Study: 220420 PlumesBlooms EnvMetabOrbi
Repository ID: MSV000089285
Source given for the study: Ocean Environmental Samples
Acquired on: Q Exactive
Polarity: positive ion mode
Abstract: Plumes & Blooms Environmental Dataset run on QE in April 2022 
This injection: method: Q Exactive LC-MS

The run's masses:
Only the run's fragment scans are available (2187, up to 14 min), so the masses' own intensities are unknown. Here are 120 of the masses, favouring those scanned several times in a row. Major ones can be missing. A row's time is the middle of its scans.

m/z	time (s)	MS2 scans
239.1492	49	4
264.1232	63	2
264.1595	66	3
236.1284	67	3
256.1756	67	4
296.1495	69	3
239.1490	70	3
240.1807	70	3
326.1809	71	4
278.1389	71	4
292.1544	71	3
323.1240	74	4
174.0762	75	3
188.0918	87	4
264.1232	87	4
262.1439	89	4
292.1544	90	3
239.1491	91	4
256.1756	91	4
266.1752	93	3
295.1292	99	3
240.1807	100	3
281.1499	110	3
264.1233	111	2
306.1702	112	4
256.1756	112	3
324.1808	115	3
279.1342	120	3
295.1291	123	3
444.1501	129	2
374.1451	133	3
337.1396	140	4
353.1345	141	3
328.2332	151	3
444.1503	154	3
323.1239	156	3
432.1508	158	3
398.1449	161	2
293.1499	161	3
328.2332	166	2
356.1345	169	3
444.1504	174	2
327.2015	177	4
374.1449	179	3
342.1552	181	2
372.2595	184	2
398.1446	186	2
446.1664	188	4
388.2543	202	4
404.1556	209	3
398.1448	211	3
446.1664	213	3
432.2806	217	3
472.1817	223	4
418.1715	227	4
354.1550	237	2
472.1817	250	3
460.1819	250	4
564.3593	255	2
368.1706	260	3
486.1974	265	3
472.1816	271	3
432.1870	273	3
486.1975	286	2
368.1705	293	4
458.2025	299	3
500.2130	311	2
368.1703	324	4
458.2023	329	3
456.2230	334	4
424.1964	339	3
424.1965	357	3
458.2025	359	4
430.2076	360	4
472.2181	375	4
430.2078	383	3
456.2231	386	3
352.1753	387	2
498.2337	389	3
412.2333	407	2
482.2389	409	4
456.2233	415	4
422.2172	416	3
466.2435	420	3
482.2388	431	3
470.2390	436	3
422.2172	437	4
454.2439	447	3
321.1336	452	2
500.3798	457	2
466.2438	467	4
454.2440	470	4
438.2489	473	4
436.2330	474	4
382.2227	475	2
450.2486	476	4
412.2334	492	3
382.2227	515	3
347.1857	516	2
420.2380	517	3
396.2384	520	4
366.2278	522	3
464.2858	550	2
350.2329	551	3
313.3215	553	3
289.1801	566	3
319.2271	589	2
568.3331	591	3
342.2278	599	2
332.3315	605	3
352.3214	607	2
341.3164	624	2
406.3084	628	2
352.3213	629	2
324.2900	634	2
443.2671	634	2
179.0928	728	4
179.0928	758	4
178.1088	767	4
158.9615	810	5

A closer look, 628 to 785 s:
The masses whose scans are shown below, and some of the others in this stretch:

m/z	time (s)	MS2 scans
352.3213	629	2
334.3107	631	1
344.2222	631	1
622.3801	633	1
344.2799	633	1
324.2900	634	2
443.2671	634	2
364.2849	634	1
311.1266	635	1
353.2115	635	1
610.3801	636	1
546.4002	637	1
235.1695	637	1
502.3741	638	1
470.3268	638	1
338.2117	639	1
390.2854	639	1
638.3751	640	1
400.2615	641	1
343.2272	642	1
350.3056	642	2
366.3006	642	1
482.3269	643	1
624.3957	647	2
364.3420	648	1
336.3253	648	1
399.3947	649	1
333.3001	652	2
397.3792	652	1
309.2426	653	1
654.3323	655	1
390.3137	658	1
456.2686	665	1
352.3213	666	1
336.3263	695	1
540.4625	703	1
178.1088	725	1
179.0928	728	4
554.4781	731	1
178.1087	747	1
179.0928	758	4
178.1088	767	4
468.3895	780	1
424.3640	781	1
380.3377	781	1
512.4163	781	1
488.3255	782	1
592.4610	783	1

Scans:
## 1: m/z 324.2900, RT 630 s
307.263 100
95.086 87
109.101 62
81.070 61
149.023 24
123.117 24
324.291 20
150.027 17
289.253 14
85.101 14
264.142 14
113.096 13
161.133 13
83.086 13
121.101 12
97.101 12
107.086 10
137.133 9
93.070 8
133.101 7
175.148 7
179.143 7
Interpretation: The ion is C20H38NO2+.
Peak assignments:
  324.291 C20H38NO2+ (precursor)
  307.263 C20H35O2+ (NH3 lost)
  289.253 C20H33O+ (H2O + NH3 lost)
  179.143 C12H19O+
  175.148 C13H19+
  161.133 C12H17+
  137.133 C10H17+
  133.101 C10H13+
  123.117 C9H15+
  121.101 C9H13+
  113.096 C7H13O+
  109.101 C8H13+
  107.086 C8H11+
  97.101 C7H13+
  95.086 C7H11+
  93.070 C7H9+
  85.101 C6H13+
  83.086 C6H11+
  81.070 C6H9+

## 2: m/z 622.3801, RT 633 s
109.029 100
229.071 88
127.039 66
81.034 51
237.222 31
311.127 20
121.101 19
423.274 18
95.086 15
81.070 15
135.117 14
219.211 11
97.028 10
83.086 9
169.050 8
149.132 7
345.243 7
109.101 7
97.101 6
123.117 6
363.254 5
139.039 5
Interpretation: C30H56NO12+; most likely C30H52O12 as [M+NH4]+. No structure assigned. Class: Saccharolipids.
Peak assignments:
  237.222 C16H29O+
  229.071 C10H13O6+
  219.211 C16H27+
  169.050 C8H9O4+
  149.132 C11H17+
  139.039 C7H7O3+
  135.117 C10H15+
  127.039 C6H7O3+
  123.117 C9H15+
  121.101 C9H13+
  109.101 C8H13+
  109.029 C6H5O2+
  97.101 C7H13+
  97.028 C5H5O2+
  95.086 C7H11+
  83.086 C6H11+
  81.070 C6H9+
  81.034 C5H5O+

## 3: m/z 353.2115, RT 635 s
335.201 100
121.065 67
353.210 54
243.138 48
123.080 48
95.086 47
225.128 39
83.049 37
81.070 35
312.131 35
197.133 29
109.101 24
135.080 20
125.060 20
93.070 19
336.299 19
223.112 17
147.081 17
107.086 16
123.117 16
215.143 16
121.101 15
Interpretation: The ion is C23H29O3+.
Peak assignments:
  353.210 C23H29O3+ (precursor)
  335.201 C23H27O2+ (H2O lost)
  243.138 C16H19O2+
  225.128 C16H17O+
  223.112 C16H15O+
  215.143 C15H19O+
  197.133 C15H17+
  147.081 C10H11O+
  135.080 C9H11O+
  125.060 C7H9O2+
  123.117 C9H15+
  123.080 C8H11O+
  121.101 C9H13+
  121.065 C8H9O+
  109.101 C8H13+
  107.086 C8H11+
  95.086 C7H11+
  93.070 C7H9+
  83.049 C5H7O+
  81.070 C6H9+

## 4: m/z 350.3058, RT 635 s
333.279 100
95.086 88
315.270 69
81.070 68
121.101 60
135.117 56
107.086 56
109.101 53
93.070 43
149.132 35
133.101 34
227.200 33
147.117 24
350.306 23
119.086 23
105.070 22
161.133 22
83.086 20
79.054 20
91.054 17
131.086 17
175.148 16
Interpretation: The ion is C22H40NO2+.
Peak assignments:
  350.306 C22H40NO2+ (precursor)
  333.279 C22H37O2+ (NH3 lost)
  227.200 C14H27O2+
  175.148 C13H19+
  161.133 C12H17+
  149.132 C11H17+
  147.117 C11H15+
  135.117 C10H15+
  133.101 C10H13+
  131.086 C10H11+
  121.101 C9H13+
  119.086 C9H11+
  109.101 C8H13+
  107.086 C8H11+
  105.070 C8H9+
  95.086 C7H11+
  93.070 C7H9+
  91.054 C7H7+
  83.086 C6H11+
  81.070 C6H9+
  79.054 C6H7+

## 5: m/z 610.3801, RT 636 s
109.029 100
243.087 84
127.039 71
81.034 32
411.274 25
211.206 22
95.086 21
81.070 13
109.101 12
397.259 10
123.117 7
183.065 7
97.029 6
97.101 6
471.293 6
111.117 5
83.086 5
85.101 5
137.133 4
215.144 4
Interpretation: C29H56NO12+; most likely C29H52O12 as [M+NH4]+. No structure assigned.
Peak assignments:
  243.087 C11H15O6+
  215.144 C15H19O+
  211.206 C14H27O+
  183.065 C9H11O4+
  137.133 C10H17+
  127.039 C6H7O3+
  123.117 C9H15+
  111.117 C8H15+
  109.101 C8H13+
  109.029 C6H5O2+
  97.101 C7H13+
  97.029 C5H5O2+
  95.086 C7H11+
  85.101 C6H13+
  83.086 C6H11+
  81.070 C6H9+
  81.034 C5H5O+

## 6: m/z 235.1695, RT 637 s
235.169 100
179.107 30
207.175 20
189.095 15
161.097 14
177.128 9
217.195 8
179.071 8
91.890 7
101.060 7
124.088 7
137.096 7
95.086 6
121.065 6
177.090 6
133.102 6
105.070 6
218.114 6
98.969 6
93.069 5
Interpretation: The ion is C15H23O2+.
Possible structures for C15H22O2 [M+H]+ (probability):
  Petasol, C=C(C)C1CC2(C)C(=CC1=O)CCC(O)C2C, p=31%
  Acremeremophilane G, C=C(C)C1CC2(C)C(=CC1=O)CC(O)CC2C, p=15%
  other, p=54%
Peak assignments:
  235.169 C15H23O2+ (precursor)
  207.175 C14H23O+ (CO lost)
  179.107 C11H15O2+ (C4H8 lost)
  177.128 C12H17O+ (C3H6O lost)
  161.097 C11H13O+ (C4H10O lost)
  137.096 C9H13O+ (C6H10O lost)
  133.102 C10H13+
  121.065 C8H9O+
  105.070 C8H9+
  101.060 C5H9O2+
  95.086 C7H11+
  93.069 C7H9+

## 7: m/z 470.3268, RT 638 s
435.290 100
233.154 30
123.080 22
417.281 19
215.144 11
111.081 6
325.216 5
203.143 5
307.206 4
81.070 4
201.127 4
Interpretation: C29H44NO4+; most likely C29H40O4 as [M+NH4]+. No structure assigned.
Peak assignments:
  435.290 C29H39O3+ (H2O + NH3 lost)
  307.206 C22H27O+
  233.154 C15H21O2+
  215.144 C15H19O+
  203.143 C14H19O+
  123.080 C8H11O+
  111.081 C7H11O+
  81.070 C6H9+

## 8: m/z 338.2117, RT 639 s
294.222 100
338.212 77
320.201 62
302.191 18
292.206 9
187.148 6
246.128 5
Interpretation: The ion is C22H28NO2+.
Peak assignments:
  338.212 C22H28NO2+ (precursor)
  320.201 C22H26NO+ (H2O lost)
  302.191 C22H24N+ (2 H2O lost)
  294.222 C21H28N+ (CO2 lost)
  292.206 C21H26N+ (CH2O2 lost)
  187.148 C14H19+

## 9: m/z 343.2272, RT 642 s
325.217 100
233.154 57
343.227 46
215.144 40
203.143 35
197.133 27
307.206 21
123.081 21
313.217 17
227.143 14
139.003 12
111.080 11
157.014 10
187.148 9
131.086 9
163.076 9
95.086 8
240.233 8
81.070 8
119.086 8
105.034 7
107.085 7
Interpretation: The ion is C22H31O3+.
Peak assignments:
  343.227 C22H31O3+ (precursor)
  325.217 C22H29O2+ (H2O lost)
  313.217 C21H29O2+ (CH2O lost)
  307.206 C22H27O+ (2 H2O lost)
  233.154 C15H21O2+
  227.143 C16H19O+
  215.144 C15H19O+
  203.143 C14H19O+
  197.133 C15H17+
  187.148 C14H19+
  163.076 C10H11O2+
  131.086 C10H11+
  123.081 C8H11O+
  119.086 C9H11+
  111.080 C7H11O+
  107.085 C8H11+
  105.034 C7H5O+
  95.086 C7H11+
  81.070 C6H9+

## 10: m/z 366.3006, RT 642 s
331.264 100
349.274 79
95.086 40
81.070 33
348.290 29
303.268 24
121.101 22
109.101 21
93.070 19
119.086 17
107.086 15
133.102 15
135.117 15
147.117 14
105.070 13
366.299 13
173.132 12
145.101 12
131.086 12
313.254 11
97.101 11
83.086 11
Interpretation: The ion is C22H40NO3+.
Peak assignments:
  366.299 C22H40NO3+ (precursor)
  349.274 C22H37O3+ (NH3 lost)
  348.290 C22H38NO2+ (H2O lost)
  331.264 C22H35O2+ (H2O + NH3 lost)
  313.254 C22H33O+ (2 H2O + NH3 lost)
  303.268 C21H35O+ (CH5NO2 lost)
  173.132 C13H17+
  147.117 C11H15+
  145.101 C11H13+
  135.117 C10H15+
  133.102 C10H13+
  131.086 C10H11+
  121.101 C9H13+
  119.086 C9H11+
  109.101 C8H13+
  107.086 C8H11+
  105.070 C8H9+
  97.101 C7H13+
  95.086 C7H11+
  93.070 C7H9+
  83.086 C6H11+
  81.070 C6H9+

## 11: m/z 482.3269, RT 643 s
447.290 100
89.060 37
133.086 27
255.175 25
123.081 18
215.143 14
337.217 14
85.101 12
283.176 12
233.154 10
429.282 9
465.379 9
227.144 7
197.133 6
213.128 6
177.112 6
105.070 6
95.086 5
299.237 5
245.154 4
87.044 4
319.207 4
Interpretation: C30H44NO4+; most likely C30H40O4 as [M+NH4]+. No structure assigned.
Peak assignments:
  447.290 C30H39O3+ (H2O + NH3 lost)
  337.217 C23H29O2+
  319.207 C23H27O+
  299.237 C21H31O+
  255.175 C18H23O+
  245.154 C16H21O2+
  233.154 C15H21O2+
  227.144 C16H19O+
  215.143 C15H19O+
  213.128 C15H17O+
  197.133 C15H17+
  123.081 C8H11O+
  105.070 C8H9+
  95.086 C7H11+
  87.044 C4H7O2+
  85.101 C6H13+

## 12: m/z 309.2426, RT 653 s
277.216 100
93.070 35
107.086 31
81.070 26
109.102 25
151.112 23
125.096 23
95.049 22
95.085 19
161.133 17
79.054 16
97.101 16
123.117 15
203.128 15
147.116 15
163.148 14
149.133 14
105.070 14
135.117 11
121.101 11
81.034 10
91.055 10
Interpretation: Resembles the [M+H]+ spectrum of FA 18:3;O (m/z 295.2268); the precursor differs by +CH2. That gives C19H32O3 ([M+H]+). The formula is firmer than the structure.
Peak assignments:
  277.216 C18H29O2+ (CH4O lost)
  163.148 C12H19+
  161.133 C12H17+
  151.112 C10H15O+
  149.133 C11H17+
  147.116 C11H15+
  135.117 C10H15+
  125.096 C8H13O+
  123.117 C9H15+
  121.101 C9H13+
  109.102 C8H13+
  107.086 C8H11+
  105.070 C8H9+
  97.101 C7H13+
  95.085 C7H11+
  95.049 C6H7O+
  93.070 C7H9+
  91.055 C7H7+
  81.070 C6H9+
  81.034 C5H5O+
  79.054 C6H7+

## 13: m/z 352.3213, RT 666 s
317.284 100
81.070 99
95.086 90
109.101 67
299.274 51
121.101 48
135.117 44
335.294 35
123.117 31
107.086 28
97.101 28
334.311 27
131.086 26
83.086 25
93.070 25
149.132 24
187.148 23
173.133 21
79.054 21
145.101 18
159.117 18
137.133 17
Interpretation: The ion is C22H42NO2+.
Peak assignments:
  334.311 C22H40NO+ (H2O lost)
  317.284 C22H37O+ (H2O + NH3 lost)
  299.274 C22H35+ (2 H2O + NH3 lost)
  187.148 C14H19+
  173.133 C13H17+
  159.117 C12H15+
  149.132 C11H17+
  145.101 C11H13+
  137.133 C10H17+
  135.117 C10H15+
  131.086 C10H11+
  123.117 C9H15+
  121.101 C9H13+
  109.101 C8H13+
  107.086 C8H11+
  97.101 C7H13+
  95.086 C7H11+
  93.070 C7H9+
  83.086 C6H11+
  81.070 C6H9+
  79.054 C6H7+

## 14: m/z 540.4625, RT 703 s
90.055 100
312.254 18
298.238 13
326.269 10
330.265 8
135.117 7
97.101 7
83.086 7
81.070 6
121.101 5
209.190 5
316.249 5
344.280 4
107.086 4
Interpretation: The ion is C32H62NO5+.
Peak assignments:
  344.280 C19H38NO4+
  330.265 C18H36NO4+
  326.269 C19H36NO3+
  316.249 C17H34NO4+
  312.254 C18H34NO3+
  298.238 C17H32NO3+
  209.190 C14H25O+
  135.117 C10H15+
  121.101 C9H13+
  107.086 C8H11+
  97.101 C7H13+
  90.055 C3H8NO2+
  83.086 C6H11+
  81.070 C6H9+

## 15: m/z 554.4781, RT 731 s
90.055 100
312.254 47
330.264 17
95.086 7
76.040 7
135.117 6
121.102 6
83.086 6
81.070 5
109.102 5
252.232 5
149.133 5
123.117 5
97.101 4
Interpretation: The ion is C33H64NO5+. Class: Carboxylic acids and derivatives.
Peak assignments:
  330.264 C18H36NO4+
  312.254 C18H34NO3+
  252.232 C16H30NO+
  149.133 C11H17+
  135.117 C10H15+
  123.117 C9H15+
  121.102 C9H13+
  109.102 C8H13+
  97.101 C7H13+
  95.086 C7H11+
  90.055 C3H8NO2+
  83.086 C6H11+
  81.070 C6H9+
  76.040 C2H6NO2+

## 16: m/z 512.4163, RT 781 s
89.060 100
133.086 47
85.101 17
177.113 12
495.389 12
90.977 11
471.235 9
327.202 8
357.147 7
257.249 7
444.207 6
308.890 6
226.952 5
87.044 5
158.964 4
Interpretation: C26H58NO8+; most likely C26H54O8 as [M+NH4]+. No structure assigned.
Peak assignments:
  495.389 C26H55O8+ (NH3 lost)
  327.202 C14H31O8+
  257.249 C16H33O2+
  177.113 C8H17O4+
  133.086 C6H13O3+
  89.060 C4H9O2+
  87.044 C4H7O2+
  85.101 C6H13+

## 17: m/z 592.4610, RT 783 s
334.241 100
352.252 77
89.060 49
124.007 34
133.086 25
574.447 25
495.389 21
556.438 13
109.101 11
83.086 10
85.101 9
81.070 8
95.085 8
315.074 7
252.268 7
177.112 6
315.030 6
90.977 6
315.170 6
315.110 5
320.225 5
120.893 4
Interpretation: C32H66NO6S+; most likely C32H65NO6S as [M+H]+. No structure assigned.
Possible structures for C32H65NO6S [M+H]+ (probability):
  CC(C)CCCCCCCCCCCC(O)C(CS(=O)(=O)O)NC(=O)C(O)CCCCCCCCCCC(C)C, p=23%
  CCCCCCCCCCCCCCC(O)C(CS(=O)(=O)O)NC(=O)C(O)CCCCCCCCCCCCC, p=3%
  other, p=74%
Peak assignments:
  352.252 C17H38NO4S+
  334.241 C17H36NO3S+
  320.225 C16H34NO3S+
  252.268 C17H34N+
  124.007 C2H6NO3S+
  109.101 C8H13+
  95.085 C7H11+
  85.101 C6H13+
  83.086 C6H11+
  81.070 C6H9+

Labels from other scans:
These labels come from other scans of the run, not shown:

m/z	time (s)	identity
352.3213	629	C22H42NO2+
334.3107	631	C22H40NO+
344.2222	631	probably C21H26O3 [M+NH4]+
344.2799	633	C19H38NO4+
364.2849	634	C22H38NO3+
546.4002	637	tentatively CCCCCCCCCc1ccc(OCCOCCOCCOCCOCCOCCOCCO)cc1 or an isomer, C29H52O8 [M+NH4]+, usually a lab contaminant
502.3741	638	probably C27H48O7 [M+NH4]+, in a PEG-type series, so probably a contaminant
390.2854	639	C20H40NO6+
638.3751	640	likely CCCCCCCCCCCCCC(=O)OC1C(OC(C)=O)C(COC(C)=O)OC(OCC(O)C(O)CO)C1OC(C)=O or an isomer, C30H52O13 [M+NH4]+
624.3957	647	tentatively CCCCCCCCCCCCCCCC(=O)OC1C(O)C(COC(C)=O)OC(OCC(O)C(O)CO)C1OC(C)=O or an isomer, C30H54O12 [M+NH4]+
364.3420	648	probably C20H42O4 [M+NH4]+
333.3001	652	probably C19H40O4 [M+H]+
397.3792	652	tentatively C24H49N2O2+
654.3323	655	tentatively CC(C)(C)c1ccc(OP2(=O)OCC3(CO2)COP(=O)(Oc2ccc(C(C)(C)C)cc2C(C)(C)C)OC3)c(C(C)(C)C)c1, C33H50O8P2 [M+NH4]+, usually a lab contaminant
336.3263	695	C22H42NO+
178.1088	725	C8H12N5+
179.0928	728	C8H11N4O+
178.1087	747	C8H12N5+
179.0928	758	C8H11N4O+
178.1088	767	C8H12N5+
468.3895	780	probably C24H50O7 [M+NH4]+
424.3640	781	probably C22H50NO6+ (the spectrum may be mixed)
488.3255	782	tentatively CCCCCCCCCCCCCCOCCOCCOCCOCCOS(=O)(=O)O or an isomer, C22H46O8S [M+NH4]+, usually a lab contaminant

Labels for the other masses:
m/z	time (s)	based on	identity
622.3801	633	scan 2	probably C30H52O12 [M+NH4]+
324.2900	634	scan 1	C20H38NO2+
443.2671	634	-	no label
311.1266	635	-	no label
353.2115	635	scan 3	C23H29O3+
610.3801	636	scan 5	probably C29H52O12 [M+NH4]+
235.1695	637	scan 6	C15H23O2+
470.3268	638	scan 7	probably C29H40O4 [M+NH4]+
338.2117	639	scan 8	C22H28NO2+
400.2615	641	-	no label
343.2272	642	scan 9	C22H31O3+
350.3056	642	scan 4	C22H40NO2+
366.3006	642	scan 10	C22H40NO3+
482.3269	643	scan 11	probably C30H40O4 [M+NH4]+
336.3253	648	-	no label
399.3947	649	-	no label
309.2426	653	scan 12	probably C19H32O3 [M+H]+
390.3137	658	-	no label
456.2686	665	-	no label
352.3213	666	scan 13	C22H42NO2+
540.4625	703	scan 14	C32H62NO5+
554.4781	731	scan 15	C33H64NO5+
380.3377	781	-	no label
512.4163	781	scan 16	probably C26H54O8 [M+NH4]+
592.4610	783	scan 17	probably C32H65NO6S [M+H]+